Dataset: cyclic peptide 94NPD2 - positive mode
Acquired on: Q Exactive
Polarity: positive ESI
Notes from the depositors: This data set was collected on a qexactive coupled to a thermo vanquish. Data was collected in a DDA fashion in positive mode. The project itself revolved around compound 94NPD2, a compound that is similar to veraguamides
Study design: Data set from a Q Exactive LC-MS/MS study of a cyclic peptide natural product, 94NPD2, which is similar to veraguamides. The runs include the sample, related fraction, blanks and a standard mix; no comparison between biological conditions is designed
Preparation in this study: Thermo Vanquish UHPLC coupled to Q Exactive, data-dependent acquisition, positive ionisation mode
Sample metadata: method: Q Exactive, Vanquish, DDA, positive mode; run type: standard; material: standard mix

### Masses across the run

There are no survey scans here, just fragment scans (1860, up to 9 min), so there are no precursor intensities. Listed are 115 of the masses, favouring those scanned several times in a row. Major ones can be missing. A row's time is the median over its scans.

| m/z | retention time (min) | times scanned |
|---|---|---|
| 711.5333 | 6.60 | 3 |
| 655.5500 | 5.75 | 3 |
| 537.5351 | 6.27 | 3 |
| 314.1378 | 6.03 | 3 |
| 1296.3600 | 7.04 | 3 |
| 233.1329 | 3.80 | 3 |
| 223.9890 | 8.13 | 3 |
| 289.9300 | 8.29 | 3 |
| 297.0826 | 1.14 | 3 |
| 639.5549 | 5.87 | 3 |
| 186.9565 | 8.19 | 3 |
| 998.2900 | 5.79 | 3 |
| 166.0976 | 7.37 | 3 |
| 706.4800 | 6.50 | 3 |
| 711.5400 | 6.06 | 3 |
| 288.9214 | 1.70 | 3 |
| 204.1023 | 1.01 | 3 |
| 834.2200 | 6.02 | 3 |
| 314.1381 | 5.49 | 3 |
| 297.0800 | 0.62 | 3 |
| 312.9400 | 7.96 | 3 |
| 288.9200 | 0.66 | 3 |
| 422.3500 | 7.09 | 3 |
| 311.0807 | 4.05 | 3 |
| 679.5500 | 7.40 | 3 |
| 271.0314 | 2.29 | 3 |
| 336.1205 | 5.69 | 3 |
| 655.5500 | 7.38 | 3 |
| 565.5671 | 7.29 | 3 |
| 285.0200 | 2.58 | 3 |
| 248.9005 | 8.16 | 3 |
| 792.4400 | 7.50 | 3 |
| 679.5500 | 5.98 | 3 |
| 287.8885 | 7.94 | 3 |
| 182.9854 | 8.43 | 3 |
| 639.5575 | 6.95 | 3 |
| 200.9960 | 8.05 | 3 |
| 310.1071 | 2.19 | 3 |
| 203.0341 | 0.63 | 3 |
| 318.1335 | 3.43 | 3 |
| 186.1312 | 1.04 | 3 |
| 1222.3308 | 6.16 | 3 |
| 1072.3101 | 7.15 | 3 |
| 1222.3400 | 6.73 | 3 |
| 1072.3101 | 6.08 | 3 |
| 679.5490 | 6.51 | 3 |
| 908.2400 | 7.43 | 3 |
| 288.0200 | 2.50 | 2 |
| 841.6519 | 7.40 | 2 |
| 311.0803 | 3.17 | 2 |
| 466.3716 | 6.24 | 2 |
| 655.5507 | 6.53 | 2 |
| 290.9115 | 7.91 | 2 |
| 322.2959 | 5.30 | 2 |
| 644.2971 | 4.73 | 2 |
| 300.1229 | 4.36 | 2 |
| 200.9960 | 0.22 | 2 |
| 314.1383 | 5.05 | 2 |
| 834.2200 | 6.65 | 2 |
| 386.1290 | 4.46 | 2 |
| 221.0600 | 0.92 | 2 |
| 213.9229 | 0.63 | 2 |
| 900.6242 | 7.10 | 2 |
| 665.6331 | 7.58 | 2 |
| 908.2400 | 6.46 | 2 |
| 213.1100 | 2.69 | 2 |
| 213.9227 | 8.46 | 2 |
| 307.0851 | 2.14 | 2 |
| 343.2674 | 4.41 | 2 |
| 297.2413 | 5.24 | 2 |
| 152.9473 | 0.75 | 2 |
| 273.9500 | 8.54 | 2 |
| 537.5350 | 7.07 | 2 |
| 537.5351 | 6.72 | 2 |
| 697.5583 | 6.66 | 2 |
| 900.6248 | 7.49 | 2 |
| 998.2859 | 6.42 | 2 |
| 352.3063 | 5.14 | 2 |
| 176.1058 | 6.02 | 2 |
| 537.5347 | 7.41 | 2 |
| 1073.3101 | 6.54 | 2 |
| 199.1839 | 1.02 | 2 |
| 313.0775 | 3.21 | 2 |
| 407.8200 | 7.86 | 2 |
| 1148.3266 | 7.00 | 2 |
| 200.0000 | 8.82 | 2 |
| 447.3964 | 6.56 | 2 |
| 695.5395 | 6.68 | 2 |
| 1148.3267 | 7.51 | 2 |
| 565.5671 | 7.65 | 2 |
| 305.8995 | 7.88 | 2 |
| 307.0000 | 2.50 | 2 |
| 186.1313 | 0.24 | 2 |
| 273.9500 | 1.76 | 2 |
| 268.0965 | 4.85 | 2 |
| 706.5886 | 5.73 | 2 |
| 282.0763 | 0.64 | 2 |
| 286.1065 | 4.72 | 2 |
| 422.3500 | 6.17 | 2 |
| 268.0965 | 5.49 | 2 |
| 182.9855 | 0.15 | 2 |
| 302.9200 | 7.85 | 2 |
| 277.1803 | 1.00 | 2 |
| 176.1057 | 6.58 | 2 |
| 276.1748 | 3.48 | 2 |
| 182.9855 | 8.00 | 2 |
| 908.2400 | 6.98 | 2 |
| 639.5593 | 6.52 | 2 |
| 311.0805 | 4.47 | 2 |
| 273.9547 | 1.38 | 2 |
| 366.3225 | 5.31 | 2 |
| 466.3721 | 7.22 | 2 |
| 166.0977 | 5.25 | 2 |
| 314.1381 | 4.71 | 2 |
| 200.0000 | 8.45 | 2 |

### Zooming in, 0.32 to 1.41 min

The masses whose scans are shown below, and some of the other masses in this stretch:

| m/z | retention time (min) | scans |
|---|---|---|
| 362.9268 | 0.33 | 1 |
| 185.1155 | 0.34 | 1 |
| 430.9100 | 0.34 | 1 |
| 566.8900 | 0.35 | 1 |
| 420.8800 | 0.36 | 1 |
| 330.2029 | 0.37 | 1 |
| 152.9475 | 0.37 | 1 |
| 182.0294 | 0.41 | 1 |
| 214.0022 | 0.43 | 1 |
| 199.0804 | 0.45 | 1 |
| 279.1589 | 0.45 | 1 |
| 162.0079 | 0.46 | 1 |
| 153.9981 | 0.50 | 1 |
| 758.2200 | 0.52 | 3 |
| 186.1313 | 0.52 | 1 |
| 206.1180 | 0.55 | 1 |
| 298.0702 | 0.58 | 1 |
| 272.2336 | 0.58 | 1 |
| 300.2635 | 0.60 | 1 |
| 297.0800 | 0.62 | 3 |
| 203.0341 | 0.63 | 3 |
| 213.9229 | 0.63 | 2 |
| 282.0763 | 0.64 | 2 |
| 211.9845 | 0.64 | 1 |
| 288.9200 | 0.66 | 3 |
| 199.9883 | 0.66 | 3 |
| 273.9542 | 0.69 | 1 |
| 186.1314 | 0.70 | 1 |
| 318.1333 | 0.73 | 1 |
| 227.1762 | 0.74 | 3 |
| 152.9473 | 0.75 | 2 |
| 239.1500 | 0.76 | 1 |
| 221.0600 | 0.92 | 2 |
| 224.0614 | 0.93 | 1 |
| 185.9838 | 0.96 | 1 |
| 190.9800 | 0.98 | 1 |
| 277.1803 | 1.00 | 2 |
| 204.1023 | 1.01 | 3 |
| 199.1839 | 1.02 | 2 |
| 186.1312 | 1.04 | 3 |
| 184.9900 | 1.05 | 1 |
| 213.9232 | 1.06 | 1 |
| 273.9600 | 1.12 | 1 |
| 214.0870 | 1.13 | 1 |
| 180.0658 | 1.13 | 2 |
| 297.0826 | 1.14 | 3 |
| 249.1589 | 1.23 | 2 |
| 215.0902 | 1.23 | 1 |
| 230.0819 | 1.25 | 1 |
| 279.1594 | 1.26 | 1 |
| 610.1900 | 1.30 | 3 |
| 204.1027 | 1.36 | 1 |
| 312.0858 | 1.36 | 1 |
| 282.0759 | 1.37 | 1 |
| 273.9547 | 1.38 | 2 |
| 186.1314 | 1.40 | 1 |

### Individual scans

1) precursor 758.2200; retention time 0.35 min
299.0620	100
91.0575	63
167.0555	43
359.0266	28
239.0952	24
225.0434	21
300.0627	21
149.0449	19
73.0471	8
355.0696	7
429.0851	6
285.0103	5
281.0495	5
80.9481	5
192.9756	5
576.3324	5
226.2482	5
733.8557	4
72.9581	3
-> Reads as siloxane background ion.

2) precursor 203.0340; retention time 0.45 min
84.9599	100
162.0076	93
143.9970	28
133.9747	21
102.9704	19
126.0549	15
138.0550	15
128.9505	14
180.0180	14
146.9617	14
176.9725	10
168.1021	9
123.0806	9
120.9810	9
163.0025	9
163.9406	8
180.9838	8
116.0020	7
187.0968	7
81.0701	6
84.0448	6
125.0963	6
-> Small ions: 84.0448 C4H6NO+.

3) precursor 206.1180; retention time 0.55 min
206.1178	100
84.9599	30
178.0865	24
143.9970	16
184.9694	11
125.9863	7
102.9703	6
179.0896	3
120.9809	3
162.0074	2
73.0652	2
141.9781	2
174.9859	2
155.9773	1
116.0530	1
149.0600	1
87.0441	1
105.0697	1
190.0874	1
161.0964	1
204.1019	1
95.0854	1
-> Probably not a sample metabolite as such: calcium adduct ion, CaC6H20N3O2+.

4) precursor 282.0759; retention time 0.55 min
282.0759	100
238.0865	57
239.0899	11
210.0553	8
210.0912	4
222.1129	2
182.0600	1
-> Neutral losses: CO2 to 238.0865. C16H12NO4+; most likely C16H11NO4 as [M+H]+. No structure assigned.

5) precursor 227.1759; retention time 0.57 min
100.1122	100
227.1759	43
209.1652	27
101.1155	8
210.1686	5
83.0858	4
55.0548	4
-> Composition C12H23N2O2+; not identified further.

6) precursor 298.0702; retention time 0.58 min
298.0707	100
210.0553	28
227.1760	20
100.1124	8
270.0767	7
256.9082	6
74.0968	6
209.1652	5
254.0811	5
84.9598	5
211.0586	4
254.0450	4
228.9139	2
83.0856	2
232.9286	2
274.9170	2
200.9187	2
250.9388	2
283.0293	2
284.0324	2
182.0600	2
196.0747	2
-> Neutral losses: CO to 270.0767, CO2 to 254.0811. Small ions: 100.1124 C6H14N+, 83.0856 C6H11+, 74.0968 C4H12N+.

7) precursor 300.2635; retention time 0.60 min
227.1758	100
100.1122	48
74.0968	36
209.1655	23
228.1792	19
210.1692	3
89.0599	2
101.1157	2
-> Small ions: 100.1122 C6H14N+, 74.0968 C4H12N+. Tentative formulas, best first: C16H34N3O2+, score 0.33.

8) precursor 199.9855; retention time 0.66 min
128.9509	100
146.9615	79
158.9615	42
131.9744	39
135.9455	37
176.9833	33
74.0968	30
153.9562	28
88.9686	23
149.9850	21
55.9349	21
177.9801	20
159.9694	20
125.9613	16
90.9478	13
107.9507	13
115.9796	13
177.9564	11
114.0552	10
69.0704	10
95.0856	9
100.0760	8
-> Reads as inorganic or metal-containing ion.

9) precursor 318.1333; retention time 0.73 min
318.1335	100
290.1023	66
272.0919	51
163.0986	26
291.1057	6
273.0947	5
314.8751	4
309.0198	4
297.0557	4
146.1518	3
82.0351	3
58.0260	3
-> Neutral losses: C2H4 to 290.1023, C2H6O to 272.0919. C17H20NO5+; most likely C17H19NO5 as [M+H]+. No structure assigned.

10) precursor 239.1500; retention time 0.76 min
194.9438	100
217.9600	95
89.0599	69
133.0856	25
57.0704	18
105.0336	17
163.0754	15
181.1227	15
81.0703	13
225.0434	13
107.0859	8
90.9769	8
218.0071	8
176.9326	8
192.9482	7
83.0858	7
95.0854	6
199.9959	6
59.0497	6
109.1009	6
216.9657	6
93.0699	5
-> Composition C10H23O6+; not identified further. Much of the strong signal is not assigned to this ion.

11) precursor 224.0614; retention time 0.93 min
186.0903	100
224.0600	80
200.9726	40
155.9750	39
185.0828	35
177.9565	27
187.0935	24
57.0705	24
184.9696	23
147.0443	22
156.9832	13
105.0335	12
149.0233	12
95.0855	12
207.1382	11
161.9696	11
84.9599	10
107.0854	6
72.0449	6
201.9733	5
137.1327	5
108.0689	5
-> No confident match or formula.

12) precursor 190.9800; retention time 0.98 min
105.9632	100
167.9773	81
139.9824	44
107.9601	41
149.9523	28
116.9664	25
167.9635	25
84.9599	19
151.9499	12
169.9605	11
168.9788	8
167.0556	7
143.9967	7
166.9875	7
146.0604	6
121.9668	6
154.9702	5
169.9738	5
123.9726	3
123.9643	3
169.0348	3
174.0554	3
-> Reads as inorganic or metal-containing ion.

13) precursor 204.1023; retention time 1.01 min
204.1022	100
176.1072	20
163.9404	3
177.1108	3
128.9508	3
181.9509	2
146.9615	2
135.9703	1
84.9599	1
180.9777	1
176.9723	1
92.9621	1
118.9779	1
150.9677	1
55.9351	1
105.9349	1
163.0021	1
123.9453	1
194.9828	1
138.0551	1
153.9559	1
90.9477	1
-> Composition C12H14NO2+; not identified further.

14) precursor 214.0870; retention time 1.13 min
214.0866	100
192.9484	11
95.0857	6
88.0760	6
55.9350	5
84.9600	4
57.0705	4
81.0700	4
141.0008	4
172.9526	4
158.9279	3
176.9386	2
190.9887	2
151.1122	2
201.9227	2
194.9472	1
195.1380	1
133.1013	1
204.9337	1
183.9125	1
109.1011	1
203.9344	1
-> Small ions: 88.0760 C4H10NO+, 81.0700 C6H9+, 57.0705 C4H9+.

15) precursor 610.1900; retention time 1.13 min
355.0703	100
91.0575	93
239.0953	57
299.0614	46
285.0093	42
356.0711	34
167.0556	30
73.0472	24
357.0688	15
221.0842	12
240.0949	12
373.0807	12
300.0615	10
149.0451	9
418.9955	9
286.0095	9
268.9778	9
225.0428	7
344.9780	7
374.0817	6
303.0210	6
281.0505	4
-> Reads as siloxane background ion.

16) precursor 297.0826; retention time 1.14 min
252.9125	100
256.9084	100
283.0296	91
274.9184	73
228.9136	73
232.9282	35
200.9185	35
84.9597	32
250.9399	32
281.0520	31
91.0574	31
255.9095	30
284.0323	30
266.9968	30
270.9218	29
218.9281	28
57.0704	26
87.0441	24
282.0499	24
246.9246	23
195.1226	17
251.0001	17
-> Small ions: 87.0441 C4H7O2+, 57.0704 C4H9+.

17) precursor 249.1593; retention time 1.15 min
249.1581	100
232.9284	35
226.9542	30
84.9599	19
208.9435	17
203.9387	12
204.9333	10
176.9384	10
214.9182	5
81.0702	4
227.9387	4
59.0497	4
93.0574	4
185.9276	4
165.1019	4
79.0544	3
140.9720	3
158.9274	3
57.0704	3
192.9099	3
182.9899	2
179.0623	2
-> Reads as inorganic or metal-containing ion.

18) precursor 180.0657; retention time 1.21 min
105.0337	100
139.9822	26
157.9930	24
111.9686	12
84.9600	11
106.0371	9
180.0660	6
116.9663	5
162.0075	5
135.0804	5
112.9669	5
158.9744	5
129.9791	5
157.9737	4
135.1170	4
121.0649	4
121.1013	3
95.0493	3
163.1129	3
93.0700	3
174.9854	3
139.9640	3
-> Composition C9H10NO3+; not identified further.

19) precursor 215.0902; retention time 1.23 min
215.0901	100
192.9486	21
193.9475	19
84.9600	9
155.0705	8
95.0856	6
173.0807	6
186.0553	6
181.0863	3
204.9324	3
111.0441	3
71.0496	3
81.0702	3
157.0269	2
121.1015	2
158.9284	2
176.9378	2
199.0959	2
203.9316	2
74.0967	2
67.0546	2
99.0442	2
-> Neutral losses: C2H2O to 173.0807. Tentative composition C10H15O5+. The call may need more than this one scan.

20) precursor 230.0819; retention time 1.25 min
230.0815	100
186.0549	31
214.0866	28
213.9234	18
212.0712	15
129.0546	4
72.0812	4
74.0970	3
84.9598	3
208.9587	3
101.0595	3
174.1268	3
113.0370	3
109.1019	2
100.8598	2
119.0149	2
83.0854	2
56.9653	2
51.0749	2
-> Neutral losses: H2O to 212.0712. Composition C13H12NO3+; not identified further.

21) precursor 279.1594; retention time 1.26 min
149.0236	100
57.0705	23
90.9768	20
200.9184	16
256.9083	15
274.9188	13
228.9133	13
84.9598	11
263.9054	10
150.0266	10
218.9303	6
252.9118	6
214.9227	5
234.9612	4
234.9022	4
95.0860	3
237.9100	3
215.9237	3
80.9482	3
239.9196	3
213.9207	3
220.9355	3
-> Tentative composition C16H23O4+. The call may need more than this one scan.
Structure candidates for C16H22O4 [M+H]+, most likely first: Dibutyl phthalate, CCCCOC(=O)c1ccccc1C(=O)OCCCC (17%) | Diisobutyl phthalate, CC(C)COC(=O)c1ccccc1C(=O)OCC(C)C (3%) | di-sec-butyl phthalate, CCC(C)OC(=O)c1ccccc1C(=O)OC(C)CC (3%) | other (77%)

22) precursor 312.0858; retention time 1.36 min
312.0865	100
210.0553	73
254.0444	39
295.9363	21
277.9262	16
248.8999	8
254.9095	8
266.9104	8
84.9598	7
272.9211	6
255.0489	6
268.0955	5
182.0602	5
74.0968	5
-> Small ions: 74.0968 C4H12N+. Tentative formulas, best first: C17H14NO5+, score 0.32.

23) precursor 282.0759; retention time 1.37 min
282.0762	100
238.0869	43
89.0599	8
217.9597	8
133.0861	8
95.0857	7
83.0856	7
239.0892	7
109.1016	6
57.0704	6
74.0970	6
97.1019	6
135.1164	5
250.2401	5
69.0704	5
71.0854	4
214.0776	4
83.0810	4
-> Neutral losses: CO2 to 238.0869. Small ions: 95.0857 C7H11+, 89.0599 C4H9O2+, 83.0856 C6H11+, 74.0970 C4H12N+, 57.0704 C4H9+. Tentative formulas, best first: C8H16N3O6S+, score 0.14.

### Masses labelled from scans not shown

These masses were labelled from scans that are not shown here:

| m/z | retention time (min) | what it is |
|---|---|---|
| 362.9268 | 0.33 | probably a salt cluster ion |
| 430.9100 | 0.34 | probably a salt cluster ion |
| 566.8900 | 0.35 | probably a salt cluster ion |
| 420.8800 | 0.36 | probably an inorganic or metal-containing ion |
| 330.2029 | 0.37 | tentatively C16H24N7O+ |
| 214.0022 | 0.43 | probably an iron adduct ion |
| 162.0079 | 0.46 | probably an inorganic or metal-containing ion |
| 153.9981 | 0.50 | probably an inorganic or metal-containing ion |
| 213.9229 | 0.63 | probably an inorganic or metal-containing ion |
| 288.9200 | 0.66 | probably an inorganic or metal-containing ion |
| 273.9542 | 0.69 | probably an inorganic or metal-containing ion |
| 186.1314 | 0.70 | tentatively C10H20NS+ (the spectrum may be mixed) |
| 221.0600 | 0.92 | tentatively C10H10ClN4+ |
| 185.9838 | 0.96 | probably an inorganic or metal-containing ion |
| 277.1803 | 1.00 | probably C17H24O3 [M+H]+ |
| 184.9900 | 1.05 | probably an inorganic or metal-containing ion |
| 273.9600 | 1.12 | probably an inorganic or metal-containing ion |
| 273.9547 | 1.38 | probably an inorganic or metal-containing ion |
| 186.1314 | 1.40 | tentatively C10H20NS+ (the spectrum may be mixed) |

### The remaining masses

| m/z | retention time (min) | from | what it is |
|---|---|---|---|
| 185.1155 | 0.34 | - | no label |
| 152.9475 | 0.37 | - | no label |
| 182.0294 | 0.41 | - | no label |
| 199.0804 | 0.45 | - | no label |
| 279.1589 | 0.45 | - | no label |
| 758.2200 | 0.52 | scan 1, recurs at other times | probably a siloxane background ion (perhaps background, or a peak's tail) |
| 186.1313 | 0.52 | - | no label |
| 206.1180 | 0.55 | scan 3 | probably a calcium adduct ion |
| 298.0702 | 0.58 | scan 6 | no label |
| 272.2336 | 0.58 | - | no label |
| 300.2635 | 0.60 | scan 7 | no label |
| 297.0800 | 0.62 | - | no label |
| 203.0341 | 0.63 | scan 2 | no label |
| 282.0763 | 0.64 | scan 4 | probably C16H11NO4 [M+H]+ |
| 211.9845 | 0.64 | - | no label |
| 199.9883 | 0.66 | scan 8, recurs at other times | probably an inorganic or metal-containing ion (perhaps background, or a peak's tail) |
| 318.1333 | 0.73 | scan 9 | probably C17H19NO5 [M+H]+ |
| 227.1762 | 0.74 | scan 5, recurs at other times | C12H23N2O2+ (perhaps background, or a peak's tail) |
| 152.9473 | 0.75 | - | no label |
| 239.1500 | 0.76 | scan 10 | probably C10H23O6+ (the spectrum may be mixed) |
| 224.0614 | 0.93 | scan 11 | no label |
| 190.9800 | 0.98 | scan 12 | probably an inorganic or metal-containing ion |
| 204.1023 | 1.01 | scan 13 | C12H14NO2+ |
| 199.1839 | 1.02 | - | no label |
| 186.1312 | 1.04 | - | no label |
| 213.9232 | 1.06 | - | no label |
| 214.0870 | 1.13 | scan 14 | no label |
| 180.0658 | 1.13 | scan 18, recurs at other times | C9H10NO3+ (perhaps background, or a peak's tail) |
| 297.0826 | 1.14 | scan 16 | no label |
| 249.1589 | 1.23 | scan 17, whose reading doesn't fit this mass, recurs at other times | no label (perhaps background, or a peak's tail) |
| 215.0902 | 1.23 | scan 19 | tentatively C10H15O5+ |
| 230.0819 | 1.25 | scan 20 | probably C13H12NO3+ |
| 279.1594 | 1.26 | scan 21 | tentatively C16H23O4+ |
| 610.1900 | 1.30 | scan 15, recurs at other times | probably a siloxane background ion (perhaps background, or a peak's tail) |
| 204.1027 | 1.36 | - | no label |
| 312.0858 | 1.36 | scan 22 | no label |
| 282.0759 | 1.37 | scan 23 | no label |